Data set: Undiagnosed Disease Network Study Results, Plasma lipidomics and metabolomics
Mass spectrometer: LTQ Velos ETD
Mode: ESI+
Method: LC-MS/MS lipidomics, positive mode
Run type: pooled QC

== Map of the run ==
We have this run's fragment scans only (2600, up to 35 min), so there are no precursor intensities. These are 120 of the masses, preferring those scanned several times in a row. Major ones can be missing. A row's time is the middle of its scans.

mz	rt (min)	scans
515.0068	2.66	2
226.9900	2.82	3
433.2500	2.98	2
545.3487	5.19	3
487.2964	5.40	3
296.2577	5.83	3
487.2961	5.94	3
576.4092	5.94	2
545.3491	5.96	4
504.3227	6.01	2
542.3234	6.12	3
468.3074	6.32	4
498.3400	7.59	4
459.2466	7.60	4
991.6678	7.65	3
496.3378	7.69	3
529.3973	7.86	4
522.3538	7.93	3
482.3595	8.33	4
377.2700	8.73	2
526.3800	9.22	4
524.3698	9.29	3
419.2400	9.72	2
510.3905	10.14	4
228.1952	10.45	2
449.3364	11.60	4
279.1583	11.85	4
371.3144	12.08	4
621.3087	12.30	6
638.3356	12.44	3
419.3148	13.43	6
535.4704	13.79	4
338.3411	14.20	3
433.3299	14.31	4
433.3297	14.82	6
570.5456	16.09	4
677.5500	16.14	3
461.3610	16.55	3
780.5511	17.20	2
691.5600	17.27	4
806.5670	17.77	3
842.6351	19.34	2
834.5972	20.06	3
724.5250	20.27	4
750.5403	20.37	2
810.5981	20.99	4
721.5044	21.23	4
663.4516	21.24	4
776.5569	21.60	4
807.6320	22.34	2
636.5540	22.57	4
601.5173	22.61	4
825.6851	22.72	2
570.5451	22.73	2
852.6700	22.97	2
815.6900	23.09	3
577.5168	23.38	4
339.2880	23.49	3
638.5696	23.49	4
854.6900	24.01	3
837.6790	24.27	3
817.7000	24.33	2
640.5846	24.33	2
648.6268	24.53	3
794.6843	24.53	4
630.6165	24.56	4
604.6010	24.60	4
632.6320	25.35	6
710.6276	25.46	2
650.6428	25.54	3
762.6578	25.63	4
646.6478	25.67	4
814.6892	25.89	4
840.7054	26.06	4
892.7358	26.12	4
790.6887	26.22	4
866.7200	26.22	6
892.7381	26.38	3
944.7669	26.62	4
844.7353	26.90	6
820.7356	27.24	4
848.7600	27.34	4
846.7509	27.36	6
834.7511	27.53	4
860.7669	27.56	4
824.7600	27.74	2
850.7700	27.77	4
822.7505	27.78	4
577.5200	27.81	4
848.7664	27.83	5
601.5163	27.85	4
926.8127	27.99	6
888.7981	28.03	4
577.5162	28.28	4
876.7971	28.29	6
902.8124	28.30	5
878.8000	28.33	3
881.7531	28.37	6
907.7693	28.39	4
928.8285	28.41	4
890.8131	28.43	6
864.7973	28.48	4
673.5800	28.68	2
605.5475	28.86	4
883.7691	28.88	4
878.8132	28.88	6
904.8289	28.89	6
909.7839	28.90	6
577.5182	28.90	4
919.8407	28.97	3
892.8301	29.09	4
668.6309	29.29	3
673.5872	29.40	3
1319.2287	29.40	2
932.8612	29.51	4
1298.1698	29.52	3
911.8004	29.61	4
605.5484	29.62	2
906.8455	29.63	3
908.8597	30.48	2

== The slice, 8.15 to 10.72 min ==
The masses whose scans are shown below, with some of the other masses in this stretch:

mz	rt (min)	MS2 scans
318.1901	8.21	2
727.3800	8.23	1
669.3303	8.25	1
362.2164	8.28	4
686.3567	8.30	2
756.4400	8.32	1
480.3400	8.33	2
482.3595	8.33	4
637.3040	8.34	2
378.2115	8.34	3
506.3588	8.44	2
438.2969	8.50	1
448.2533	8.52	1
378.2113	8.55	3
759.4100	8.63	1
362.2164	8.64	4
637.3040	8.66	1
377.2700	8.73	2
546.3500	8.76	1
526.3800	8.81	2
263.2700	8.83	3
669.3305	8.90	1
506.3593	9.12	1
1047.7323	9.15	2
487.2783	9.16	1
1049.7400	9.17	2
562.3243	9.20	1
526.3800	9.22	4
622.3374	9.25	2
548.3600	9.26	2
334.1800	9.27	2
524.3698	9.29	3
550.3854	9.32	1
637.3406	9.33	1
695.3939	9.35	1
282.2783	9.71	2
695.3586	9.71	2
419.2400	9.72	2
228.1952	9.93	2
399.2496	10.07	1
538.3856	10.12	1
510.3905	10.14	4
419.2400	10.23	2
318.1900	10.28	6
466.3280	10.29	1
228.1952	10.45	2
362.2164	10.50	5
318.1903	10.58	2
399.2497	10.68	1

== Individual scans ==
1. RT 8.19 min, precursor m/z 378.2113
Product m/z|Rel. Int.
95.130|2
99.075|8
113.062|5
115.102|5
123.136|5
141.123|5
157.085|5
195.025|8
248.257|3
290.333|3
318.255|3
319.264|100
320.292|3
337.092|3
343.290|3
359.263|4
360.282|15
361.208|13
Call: Ion formula probably C17H32NO8+. A better scan would help confirm this. Some main peaks are unassigned, so the spectrum may be mixed.

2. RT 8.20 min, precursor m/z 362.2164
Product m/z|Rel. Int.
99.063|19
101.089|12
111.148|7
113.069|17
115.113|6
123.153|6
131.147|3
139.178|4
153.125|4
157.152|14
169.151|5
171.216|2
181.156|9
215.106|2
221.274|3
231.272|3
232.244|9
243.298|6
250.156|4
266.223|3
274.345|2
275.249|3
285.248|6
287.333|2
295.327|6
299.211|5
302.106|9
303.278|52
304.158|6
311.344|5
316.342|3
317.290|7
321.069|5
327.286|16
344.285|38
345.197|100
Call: Ion formula C17H32NO7+; adduct and structure open. A better scan would help confirm this. Some main peaks are unassigned, so the spectrum may be mixed.

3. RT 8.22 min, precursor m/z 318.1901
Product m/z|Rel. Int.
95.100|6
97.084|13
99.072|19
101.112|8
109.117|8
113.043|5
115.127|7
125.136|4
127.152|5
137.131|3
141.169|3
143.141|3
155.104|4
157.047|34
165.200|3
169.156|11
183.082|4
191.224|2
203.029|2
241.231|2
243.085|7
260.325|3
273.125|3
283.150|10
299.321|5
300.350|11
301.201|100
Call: Ion formula C15H28NO6+; adduct and structure open. A better scan would help confirm this. Some main peaks are unassigned, so the spectrum may be mixed.

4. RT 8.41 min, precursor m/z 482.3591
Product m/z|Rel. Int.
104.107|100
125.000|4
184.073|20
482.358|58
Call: Probably LPC O-16:0, C24H52NO6P, as [M+H]+. Confidence 0.84.
Fragment ions:
- m/z 482.358 C24H53NO6P+ precursor
- m/z 184.073 C5H15NO4P+
- m/z 104.107 C5H14NO+

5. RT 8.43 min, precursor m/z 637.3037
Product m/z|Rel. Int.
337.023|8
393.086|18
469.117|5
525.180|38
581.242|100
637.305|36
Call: [M+H]+ of C33H50O8P2; best candidate, uncertain: CC(C)(C)c1ccc(OP2(=O)OCC3(CO2)COP(=O)(Oc2ccc(C(C)(C)C)cc2C(C)(C)C)OC3)c(C(C)(C)C)c1. A better scan would help confirm this. Confidence 0.58.
Chance of each structure for C33H50O8P2 [M+H]+:
- CC(C)(C)c1ccc(OP2(=O)OCC3(CO2)COP(=O)(Oc2ccc(C(C)(C)C)cc2C(C)(C)C)OC3)c(C(C)(C)C)c1: 58%
- none of these: 42%
Fragment ions:
- m/z 637.305 C33H51O8P2+ precursor
- m/z 581.242 C29H43O8P2+ loss of C4H8
- m/z 525.180 C25H35O8P2+ loss of C8H16
- m/z 469.117 C21H27O8P2+ loss of C12H24
- m/z 393.086 C15H23O8P2+
- m/z 337.023 C11H15O8P2+

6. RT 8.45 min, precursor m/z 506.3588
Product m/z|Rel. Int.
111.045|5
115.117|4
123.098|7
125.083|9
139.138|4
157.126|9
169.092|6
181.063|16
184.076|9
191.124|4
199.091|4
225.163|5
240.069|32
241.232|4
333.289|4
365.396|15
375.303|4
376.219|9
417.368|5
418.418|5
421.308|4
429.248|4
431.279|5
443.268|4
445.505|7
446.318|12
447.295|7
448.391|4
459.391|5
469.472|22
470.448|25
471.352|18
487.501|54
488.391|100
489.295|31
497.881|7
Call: Ion formula probably C26H53NO6P+.

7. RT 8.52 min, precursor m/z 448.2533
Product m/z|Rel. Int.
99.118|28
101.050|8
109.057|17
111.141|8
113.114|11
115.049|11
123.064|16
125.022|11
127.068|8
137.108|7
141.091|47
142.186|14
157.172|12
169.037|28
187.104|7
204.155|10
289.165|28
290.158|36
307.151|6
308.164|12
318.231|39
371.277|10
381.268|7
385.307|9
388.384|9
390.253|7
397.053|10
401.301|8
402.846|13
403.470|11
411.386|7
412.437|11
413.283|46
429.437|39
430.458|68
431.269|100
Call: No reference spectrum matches. No formula scored well. Fragments with one fitting formula: 141.091 C8H13O2+, 115.049 C4H7N2O2+.

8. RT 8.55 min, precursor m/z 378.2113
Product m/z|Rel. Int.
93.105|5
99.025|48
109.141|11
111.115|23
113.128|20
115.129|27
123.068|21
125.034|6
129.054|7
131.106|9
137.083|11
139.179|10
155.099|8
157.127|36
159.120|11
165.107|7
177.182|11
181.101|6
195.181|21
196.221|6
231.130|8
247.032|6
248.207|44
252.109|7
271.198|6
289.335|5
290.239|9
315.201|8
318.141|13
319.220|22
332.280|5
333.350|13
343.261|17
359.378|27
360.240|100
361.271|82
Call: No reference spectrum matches. No formula scored well. Fragments with one fitting formula: 129.054 C6H9O3+, 125.034 C5H5N2O2+.

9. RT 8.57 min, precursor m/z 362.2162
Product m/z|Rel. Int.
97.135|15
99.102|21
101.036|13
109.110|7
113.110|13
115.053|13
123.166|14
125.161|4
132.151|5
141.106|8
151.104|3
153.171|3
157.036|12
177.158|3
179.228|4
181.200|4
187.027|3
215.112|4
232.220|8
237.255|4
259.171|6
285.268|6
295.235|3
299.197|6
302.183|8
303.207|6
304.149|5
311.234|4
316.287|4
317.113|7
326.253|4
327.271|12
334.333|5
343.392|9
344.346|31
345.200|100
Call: Ion formula C17H32NO7+; adduct and structure open. A better scan would help confirm this.

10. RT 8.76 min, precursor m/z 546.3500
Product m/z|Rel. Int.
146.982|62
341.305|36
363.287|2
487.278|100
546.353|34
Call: Probably LPC 18:0, C26H54NO7P, as [M+Na]+. Confidence 0.74.
Fragment ions:
- m/z 546.353 C26H54NNaO7P+ precursor
- m/z 487.278 C23H45NaO7P+ loss of C3H9N
- m/z 341.305 C21H41O3+
- m/z 146.982 C2H5NaO4P+

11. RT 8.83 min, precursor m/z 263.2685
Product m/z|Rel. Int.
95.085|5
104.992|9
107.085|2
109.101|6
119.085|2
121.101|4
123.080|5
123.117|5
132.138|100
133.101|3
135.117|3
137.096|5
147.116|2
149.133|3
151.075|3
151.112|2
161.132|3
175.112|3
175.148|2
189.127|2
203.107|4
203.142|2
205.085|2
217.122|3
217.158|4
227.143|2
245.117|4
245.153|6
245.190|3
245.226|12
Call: Ion formula probably C14H35N2O2+. Confidence 0.74.
Fragment ions:
- m/z 132.138 C7H18NO+ loss of C7H17NO
- m/z 123.117 C9H15+
- m/z 109.101 C8H13+
- m/z 95.085 C7H11+

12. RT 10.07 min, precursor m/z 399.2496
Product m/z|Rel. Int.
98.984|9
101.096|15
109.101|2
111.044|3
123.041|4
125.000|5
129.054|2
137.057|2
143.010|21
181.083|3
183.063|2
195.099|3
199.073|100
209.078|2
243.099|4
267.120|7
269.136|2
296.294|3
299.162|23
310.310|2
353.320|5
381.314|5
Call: Tentative: Tri(butoxyethyl)phosphate (C18H39O7P, [M+H]+), CCCCOCCOP(=O)(OCCOCCCC)OCCOCCCC, or a close isomer.
Fragment ions:
- m/z 299.162 C12H28O6P+ loss of C6H12O
- m/z 243.099 C8H20O6P+ loss of C10H20O
- m/z 199.073 C6H16O5P+
- m/z 143.010 C2H8O5P+
- m/z 125.000 C2H6O4P+
- m/z 101.096 C6H13O+
- m/z 98.984 H4O4P+

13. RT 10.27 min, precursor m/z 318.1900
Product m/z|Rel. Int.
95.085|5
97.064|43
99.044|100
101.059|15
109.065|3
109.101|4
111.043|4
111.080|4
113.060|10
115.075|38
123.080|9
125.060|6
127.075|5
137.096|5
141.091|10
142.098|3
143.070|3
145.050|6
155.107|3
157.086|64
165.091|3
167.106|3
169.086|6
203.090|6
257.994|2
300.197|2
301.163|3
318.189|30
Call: Ion formula C15H28NO6+; adduct and structure open. Confidence 0.99.
Fragment ions:
- m/z 318.189 C15H28NO6+ precursor
- m/z 203.090 C9H15O5+ loss of C6H13NO
- m/z 169.086 C9H13O3+ loss of C6H15NO3
- m/z 157.086 C8H13O3+ loss of C7H15NO3
- m/z 145.050 C6H9O4+ loss of C9H19NO2
- m/z 141.091 C8H13O2+ loss of C7H15NO4
- m/z 137.096 C9H13O+ loss of C6H15NO5
- m/z 127.075 C7H11O2+ loss of C8H17NO4
- m/z 125.060 C7H9O2+ loss of C8H19NO4
- m/z 123.080 C8H11O+ loss of C7H17NO5
- m/z 115.075 C6H11O2+
- m/z 113.060 C6H9O2+
- m/z 111.080 C7H11O+
- m/z 111.043 C6H7O2+
- m/z 101.059 C5H9O2+
- m/z 99.044 C5H7O2+
- m/z 97.064 C6H9O+
- m/z 95.085 C7H11+

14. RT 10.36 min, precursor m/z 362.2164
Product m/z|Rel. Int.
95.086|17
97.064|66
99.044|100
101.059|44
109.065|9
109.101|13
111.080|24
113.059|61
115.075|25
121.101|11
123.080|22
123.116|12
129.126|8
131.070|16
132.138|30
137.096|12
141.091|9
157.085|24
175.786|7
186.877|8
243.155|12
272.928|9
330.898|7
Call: Ion formula C17H32NO7+; adduct and structure open. Confidence 0.97.
Fragment ions:
- m/z 157.085 C8H13O3+
- m/z 141.091 C8H13O2+
- m/z 137.096 C9H13O+
- m/z 131.070 C6H11O3+
- m/z 123.116 C9H15+
- m/z 123.080 C8H11O+
- m/z 121.101 C9H13+
- m/z 115.075 C6H11O2+
- m/z 113.059 C6H9O2+
- m/z 111.080 C7H11O+
- m/z 109.101 C8H13+
- m/z 109.065 C7H9O+
- m/z 101.059 C5H9O2+
- m/z 99.044 C5H7O2+
- m/z 97.064 C6H9O+
- m/z 95.086 C7H11+

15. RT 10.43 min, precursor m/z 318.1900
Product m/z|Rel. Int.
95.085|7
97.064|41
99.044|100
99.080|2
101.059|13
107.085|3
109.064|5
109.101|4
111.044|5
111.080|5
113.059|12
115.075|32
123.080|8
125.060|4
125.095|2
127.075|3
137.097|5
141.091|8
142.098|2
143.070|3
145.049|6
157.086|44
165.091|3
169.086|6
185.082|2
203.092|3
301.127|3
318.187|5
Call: Ion formula C15H28NO6+; adduct and structure open. Confidence 0.99.
Fragment ions:
- m/z 318.187 C15H28NO6+ precursor
- m/z 169.086 C9H13O3+ loss of C6H15NO3
- m/z 157.086 C8H13O3+ loss of C7H15NO3
- m/z 145.049 C6H9O4+ loss of C9H19NO2
- m/z 141.091 C8H13O2+ loss of C7H15NO4
- m/z 137.097 C9H13O+ loss of C6H15NO5
- m/z 125.060 C7H9O2+ loss of C8H19NO4
- m/z 123.080 C8H11O+ loss of C7H17NO5
- m/z 115.075 C6H11O2+
- m/z 113.059 C6H9O2+
- m/z 111.080 C7H11O+
- m/z 111.044 C6H7O2+
- m/z 109.064 C7H9O+
- m/z 101.059 C5H9O2+
- m/z 99.044 C5H7O2+
- m/z 97.064 C6H9O+
- m/z 95.085 C7H11+

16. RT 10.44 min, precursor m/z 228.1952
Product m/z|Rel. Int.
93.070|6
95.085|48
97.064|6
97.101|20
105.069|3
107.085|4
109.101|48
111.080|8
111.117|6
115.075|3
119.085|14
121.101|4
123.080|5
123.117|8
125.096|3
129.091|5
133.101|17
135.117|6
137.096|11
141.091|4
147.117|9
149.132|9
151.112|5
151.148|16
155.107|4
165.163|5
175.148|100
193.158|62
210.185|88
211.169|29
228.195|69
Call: Ion formula C13H26NO2+; adduct and structure open. Confidence 1.00. Class: Fatty Acyls.
Fragment ions:
- m/z 228.195 C13H26NO2+ precursor
- m/z 211.169 C13H23O2+ loss of NH3
- m/z 210.185 C13H24NO+ loss of H2O
- m/z 193.158 C13H21O+ loss of H2O + NH3
- m/z 175.148 C13H19+ loss of 2 H2O + NH3
- m/z 165.163 C12H21+ loss of CH5NO2
- m/z 155.107 C9H15O2+ loss of C4H11N
- m/z 151.148 C11H19+ loss of C2H7NO2
- m/z 151.112 C10H15O+
- m/z 149.132 C11H17+
- m/z 147.117 C11H15+
- m/z 135.117 C10H15+
- m/z 133.101 C10H13+
- m/z 129.091 C7H13O2+ loss of C6H13N
- m/z 123.117 C9H15+ loss of C4H11NO2
- m/z 123.080 C8H11O+
- m/z 121.101 C9H13+
- m/z 119.085 C9H11+
- m/z 111.117 C8H15+ loss of C5H11NO2
- m/z 111.080 C7H11O+ loss of C6H15NO
- m/z 109.101 C8H13+ loss of C5H13NO2
- m/z 107.085 C8H11+
- m/z 97.101 C7H13+ loss of C6H13NO2
- m/z 97.064 C6H9O+ loss of C7H17NO
- m/z 95.085 C7H11+ loss of C6H15NO2
- m/z 93.070 C7H9+

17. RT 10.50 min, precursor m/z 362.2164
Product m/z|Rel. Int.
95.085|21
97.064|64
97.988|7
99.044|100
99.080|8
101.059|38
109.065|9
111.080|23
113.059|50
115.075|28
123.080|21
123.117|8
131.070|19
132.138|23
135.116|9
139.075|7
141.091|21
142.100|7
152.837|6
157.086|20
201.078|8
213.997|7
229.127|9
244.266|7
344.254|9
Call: Ion formula C17H32NO7+; adduct and structure open. Confidence 0.97.
Fragment ions:
- m/z 157.086 C8H13O3+
- m/z 141.091 C8H13O2+
- m/z 139.075 C8H11O2+
- m/z 135.116 C10H15+
- m/z 131.070 C6H11O3+
- m/z 123.117 C9H15+
- m/z 123.080 C8H11O+
- m/z 115.075 C6H11O2+
- m/z 113.059 C6H9O2+
- m/z 111.080 C7H11O+
- m/z 109.065 C7H9O+
- m/z 101.059 C5H9O2+
- m/z 99.080 C6H11O+
- m/z 99.044 C5H7O2+
- m/z 97.064 C6H9O+
- m/z 95.085 C7H11+

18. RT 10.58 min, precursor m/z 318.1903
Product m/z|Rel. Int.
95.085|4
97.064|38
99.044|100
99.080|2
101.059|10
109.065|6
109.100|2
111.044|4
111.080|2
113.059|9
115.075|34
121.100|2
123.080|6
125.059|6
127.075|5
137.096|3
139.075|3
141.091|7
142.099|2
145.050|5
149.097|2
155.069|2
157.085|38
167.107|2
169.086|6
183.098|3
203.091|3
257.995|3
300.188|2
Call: C15H28NO6+; most likely C15H24O6 as [M+NH4]+. No structure assigned. Confidence 0.93.
Fragment ions:
- m/z 169.086 C9H13O3+ loss of C6H15NO3
- m/z 157.085 C8H13O3+ loss of C7H15NO3
- m/z 145.050 C6H9O4+ loss of C9H19NO2
- m/z 141.091 C8H13O2+ loss of C7H15NO4
- m/z 127.075 C7H11O2+ loss of C8H17NO4
- m/z 125.059 C7H9O2+ loss of C8H19NO4
- m/z 123.080 C8H11O+ loss of C7H17NO5
- m/z 115.075 C6H11O2+
- m/z 113.059 C6H9O2+
- m/z 109.065 C7H9O+
- m/z 101.059 C5H9O2+
- m/z 99.044 C5H7O2+
- m/z 97.064 C6H9O+
- m/z 95.085 C7H11+

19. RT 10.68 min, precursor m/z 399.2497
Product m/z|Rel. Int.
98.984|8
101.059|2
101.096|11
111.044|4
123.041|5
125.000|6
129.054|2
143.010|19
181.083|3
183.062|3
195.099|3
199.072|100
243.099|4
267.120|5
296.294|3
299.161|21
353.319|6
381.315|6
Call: C18H39O7P, [M+H]+: Tri(butoxyethyl)phosphate or an isomer (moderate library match). CCCCOCCOP(=O)(OCCOCCCC)OCCOCCCC.
Fragment ions:
- m/z 299.161 C12H28O6P+ loss of C6H12O
- m/z 243.099 C8H20O6P+ loss of C10H20O
- m/z 199.072 C6H16O5P+
- m/z 143.010 C2H8O5P+
- m/z 125.000 C2H6O4P+
- m/z 101.096 C6H13O+
- m/z 98.984 H4O4P+

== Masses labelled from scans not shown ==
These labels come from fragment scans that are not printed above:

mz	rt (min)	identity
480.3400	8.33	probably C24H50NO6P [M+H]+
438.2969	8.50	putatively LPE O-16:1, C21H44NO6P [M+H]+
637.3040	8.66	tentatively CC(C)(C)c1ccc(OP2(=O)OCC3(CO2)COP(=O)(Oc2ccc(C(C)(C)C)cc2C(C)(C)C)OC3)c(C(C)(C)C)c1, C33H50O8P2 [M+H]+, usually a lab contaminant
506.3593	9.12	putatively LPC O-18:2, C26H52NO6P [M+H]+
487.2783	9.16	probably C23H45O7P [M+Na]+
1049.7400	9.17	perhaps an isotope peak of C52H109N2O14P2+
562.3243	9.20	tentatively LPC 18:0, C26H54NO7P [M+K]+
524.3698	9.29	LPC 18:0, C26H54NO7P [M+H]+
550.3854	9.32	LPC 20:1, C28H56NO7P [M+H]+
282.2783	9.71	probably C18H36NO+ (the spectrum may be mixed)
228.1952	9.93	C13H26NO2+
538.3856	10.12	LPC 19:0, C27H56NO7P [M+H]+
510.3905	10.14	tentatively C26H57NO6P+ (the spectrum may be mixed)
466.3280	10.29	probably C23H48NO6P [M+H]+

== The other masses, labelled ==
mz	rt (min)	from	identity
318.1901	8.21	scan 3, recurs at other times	probably C15H28NO6+ (the spectrum may be mixed) (perhaps background, or a peak's tail)
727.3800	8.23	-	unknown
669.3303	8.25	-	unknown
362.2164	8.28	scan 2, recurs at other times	probably C17H32NO7+ (the spectrum may be mixed) (perhaps background, or a peak's tail)
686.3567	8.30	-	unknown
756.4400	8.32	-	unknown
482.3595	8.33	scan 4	likely LPC O-16:0, C24H52NO6P [M+H]+
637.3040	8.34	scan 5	tentatively CC(C)(C)c1ccc(OP2(=O)OCC3(CO2)COP(=O)(Oc2ccc(C(C)(C)C)cc2C(C)(C)C)OC3)c(C(C)(C)C)c1, C33H50O8P2 [M+H]+, usually a lab contaminant
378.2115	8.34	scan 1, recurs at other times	tentatively C17H32NO8+ (the spectrum may be mixed) (perhaps background, or a peak's tail)
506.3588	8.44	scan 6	tentatively C26H53NO6P+
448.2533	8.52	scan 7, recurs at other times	unknown (perhaps background, or a peak's tail)
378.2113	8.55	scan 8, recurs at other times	unknown (perhaps background, or a peak's tail)
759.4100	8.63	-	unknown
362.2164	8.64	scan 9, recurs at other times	probably C17H32NO7+ (perhaps background, or a peak's tail)
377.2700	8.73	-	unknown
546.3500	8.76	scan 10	likely LPC 18:0, C26H54NO7P [M+Na]+
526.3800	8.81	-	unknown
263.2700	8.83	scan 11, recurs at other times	tentatively C14H35N2O2+ (perhaps background, or a peak's tail)
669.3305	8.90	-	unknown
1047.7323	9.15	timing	probably [2M+H]+ of the molecule that gives 562.3243 (tentatively LPC 18:0)
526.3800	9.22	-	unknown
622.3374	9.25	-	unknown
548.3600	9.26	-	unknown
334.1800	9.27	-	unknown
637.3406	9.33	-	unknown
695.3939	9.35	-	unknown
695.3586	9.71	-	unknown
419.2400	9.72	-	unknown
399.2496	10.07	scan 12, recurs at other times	tentatively Tri(butoxyethyl)phosphate or an isomer, C18H39O7P [M+H]+, usually a lab contaminant (perhaps background, or a peak's tail)
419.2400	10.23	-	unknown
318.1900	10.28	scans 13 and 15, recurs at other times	C15H28NO6+ (perhaps background, or a peak's tail)
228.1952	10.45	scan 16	C13H26NO2+
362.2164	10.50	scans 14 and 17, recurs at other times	C17H32NO7+ (perhaps background, or a peak's tail)
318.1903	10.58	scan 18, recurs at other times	probably C15H24O6 [M+NH4]+ (perhaps background, or a peak's tail)
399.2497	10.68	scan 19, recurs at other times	tentatively Tri(butoxyethyl)phosphate or an isomer, C18H39O7P [M+H]+, usually a lab contaminant (perhaps background, or a peak's tail)

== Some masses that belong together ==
- At 9.20 min, 2 masses probably come from one molecule, tentatively LPC 18:0 (C26H54NO7P): 562.3243 [M+K]+ and 1047.7323 [2M+H]+.